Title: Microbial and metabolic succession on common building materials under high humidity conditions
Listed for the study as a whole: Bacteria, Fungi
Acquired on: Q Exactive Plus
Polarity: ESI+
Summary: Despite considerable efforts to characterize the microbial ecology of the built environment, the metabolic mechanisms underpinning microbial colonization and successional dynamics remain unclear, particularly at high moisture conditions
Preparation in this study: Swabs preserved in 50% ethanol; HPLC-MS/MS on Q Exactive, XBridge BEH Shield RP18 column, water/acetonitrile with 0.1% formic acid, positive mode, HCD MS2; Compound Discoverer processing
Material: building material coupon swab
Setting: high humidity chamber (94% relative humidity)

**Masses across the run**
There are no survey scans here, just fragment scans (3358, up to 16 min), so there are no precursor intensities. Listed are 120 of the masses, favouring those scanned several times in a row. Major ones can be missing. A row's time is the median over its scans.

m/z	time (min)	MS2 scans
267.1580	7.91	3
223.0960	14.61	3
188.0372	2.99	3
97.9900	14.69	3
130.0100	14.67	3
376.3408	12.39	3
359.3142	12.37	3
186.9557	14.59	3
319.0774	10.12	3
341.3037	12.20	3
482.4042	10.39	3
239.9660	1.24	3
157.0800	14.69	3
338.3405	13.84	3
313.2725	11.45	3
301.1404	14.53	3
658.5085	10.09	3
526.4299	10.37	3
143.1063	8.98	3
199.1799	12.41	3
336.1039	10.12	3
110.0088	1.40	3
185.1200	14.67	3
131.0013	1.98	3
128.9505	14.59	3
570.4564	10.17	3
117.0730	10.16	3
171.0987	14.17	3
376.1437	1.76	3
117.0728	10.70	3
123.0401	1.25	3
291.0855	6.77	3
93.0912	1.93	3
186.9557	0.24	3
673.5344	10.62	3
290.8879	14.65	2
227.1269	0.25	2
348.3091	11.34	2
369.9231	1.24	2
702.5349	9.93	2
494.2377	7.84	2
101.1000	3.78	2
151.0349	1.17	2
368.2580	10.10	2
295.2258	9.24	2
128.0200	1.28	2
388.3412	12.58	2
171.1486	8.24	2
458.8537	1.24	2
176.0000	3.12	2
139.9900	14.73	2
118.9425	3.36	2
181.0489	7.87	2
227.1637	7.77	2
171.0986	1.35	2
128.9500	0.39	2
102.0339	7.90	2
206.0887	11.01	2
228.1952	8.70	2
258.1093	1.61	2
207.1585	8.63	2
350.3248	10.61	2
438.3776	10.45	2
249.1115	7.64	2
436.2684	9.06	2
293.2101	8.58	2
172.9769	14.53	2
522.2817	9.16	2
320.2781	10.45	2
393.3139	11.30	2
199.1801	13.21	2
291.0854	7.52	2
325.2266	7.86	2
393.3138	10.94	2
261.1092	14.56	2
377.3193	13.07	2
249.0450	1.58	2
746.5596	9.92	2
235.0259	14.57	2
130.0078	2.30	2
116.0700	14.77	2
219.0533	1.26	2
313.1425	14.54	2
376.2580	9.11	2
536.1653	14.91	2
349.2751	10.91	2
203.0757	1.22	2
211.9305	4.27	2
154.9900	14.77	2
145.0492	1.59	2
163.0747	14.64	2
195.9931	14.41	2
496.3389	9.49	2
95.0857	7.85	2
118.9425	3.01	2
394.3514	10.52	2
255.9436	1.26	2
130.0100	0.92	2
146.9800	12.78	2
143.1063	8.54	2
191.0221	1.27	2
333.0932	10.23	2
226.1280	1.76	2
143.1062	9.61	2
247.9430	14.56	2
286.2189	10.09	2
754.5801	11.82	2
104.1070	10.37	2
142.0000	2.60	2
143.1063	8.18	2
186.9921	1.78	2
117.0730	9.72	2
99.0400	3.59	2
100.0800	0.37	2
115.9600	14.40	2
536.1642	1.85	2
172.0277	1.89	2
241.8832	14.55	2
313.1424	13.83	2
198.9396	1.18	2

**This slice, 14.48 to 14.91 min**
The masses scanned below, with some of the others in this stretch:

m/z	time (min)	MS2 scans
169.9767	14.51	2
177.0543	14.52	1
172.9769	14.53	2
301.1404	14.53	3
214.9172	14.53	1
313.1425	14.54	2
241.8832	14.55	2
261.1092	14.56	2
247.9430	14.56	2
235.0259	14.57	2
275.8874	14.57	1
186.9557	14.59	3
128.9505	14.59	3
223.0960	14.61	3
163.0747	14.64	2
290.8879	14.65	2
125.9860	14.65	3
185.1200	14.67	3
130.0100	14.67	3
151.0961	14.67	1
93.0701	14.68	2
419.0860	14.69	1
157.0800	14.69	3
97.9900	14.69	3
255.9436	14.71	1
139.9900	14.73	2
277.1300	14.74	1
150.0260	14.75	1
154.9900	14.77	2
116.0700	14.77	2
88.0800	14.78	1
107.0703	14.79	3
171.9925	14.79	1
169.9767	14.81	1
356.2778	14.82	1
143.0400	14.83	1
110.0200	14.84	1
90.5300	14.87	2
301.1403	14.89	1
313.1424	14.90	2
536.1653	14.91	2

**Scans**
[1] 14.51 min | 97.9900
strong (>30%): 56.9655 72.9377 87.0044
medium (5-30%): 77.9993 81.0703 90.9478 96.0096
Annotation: Reads as inorganic or metal-containing ion. A better scan would help confirm this.

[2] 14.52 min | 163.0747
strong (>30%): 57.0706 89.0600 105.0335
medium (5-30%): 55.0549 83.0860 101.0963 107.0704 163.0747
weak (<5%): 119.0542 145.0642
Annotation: The ion is C10H11O2+. Possibly formed in the source.

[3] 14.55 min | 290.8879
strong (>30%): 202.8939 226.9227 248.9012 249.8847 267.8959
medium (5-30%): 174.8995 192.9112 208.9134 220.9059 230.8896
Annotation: Reads as inorganic or metal-containing ion.

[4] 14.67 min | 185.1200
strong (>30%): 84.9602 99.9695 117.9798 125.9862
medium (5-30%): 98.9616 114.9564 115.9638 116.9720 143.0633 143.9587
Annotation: Formula: undetermined. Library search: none.

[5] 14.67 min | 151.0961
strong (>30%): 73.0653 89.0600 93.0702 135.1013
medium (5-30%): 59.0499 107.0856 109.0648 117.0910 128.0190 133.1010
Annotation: Ion C6H15O4+, likely [M+H]+ of C6H14O4; structure open.

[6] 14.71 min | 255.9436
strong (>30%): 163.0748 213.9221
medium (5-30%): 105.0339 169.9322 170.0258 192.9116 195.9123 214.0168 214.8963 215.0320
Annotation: Formula: undetermined. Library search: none.

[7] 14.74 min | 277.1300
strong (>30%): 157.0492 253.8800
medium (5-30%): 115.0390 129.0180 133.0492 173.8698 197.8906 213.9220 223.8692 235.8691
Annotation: Low-mass fragments fit 115.0390 C5H7O3+. Formula: undetermined. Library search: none.

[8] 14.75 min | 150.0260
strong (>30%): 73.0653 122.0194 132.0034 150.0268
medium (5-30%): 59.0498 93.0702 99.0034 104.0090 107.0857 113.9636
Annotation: Formula: undetermined. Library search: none.

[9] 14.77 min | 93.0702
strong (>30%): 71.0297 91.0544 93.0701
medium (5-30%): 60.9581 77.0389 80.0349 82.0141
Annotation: Best ion formula, uncertain: C7H9+. A better scan would help confirm this. Some main peaks are unassigned, so the spectrum may be mixed.

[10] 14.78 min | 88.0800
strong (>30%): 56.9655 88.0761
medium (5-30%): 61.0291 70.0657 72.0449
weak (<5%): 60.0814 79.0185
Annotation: Formula: undetermined. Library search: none.

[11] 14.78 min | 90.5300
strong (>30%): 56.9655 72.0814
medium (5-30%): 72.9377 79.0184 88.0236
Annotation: Formula: undetermined. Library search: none.

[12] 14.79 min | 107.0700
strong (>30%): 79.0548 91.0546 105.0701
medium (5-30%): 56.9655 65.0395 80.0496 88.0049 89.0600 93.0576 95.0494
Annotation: The ion is C4H11O3+. A better scan would help confirm this. Some main peaks are unassigned, so the spectrum may be mixed.

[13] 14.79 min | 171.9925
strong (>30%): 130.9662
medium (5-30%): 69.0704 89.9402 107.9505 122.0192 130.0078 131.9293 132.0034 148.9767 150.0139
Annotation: Reads as inorganic or metal-containing ion. A better scan would help confirm this.

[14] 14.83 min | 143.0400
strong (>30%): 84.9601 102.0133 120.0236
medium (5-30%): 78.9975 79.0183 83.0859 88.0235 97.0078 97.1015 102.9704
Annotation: Formula: undetermined. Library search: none.

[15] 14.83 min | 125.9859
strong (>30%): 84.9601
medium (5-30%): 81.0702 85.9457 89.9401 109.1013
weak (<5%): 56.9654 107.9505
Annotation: Probably not a sample metabolite as such: calcium adduct ion, CaC3H4NO2+.

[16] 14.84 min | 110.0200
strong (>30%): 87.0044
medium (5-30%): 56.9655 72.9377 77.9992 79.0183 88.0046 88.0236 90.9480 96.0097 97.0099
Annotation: Formula: undetermined. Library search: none.

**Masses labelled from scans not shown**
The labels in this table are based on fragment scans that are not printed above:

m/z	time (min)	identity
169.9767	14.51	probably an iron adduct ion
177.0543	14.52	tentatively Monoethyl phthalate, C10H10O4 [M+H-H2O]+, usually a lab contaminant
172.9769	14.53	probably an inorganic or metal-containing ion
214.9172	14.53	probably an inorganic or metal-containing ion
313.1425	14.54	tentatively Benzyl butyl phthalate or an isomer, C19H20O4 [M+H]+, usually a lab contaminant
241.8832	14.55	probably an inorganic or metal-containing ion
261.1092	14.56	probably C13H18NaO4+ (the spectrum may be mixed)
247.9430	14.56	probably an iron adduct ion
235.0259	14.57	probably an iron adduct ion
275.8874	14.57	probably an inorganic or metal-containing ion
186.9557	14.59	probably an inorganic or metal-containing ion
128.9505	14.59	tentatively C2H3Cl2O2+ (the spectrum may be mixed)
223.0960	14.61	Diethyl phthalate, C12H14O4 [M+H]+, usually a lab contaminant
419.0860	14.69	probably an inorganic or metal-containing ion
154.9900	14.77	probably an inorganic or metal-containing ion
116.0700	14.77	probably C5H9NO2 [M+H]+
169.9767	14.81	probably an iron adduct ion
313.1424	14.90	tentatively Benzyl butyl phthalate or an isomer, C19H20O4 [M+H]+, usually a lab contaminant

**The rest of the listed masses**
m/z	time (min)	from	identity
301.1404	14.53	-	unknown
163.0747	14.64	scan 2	probably C10H11O2+
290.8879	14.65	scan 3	probably an inorganic or metal-containing ion
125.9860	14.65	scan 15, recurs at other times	probably a calcium adduct ion (perhaps background, or a peak's tail)
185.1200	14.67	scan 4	unknown
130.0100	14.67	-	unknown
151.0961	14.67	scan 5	probably C6H14O4 [M+H]+
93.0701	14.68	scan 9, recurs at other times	tentatively C7H9+ (the spectrum may be mixed) (perhaps background, or a peak's tail)
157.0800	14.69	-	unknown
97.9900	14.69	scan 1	probably an inorganic or metal-containing ion
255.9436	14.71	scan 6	unknown
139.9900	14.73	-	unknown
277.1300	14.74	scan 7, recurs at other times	unknown (perhaps background, or a peak's tail)
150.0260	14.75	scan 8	unknown
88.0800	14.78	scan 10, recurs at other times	unknown (perhaps background, or a peak's tail)
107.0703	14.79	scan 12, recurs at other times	probably C4H11O3+ (the spectrum may be mixed) (perhaps background, or a peak's tail)
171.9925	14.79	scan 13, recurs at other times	probably an inorganic or metal-containing ion (perhaps background, or a peak's tail)
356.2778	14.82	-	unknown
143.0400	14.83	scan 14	unknown
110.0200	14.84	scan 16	unknown
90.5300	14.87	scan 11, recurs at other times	unknown (perhaps background, or a peak's tail)
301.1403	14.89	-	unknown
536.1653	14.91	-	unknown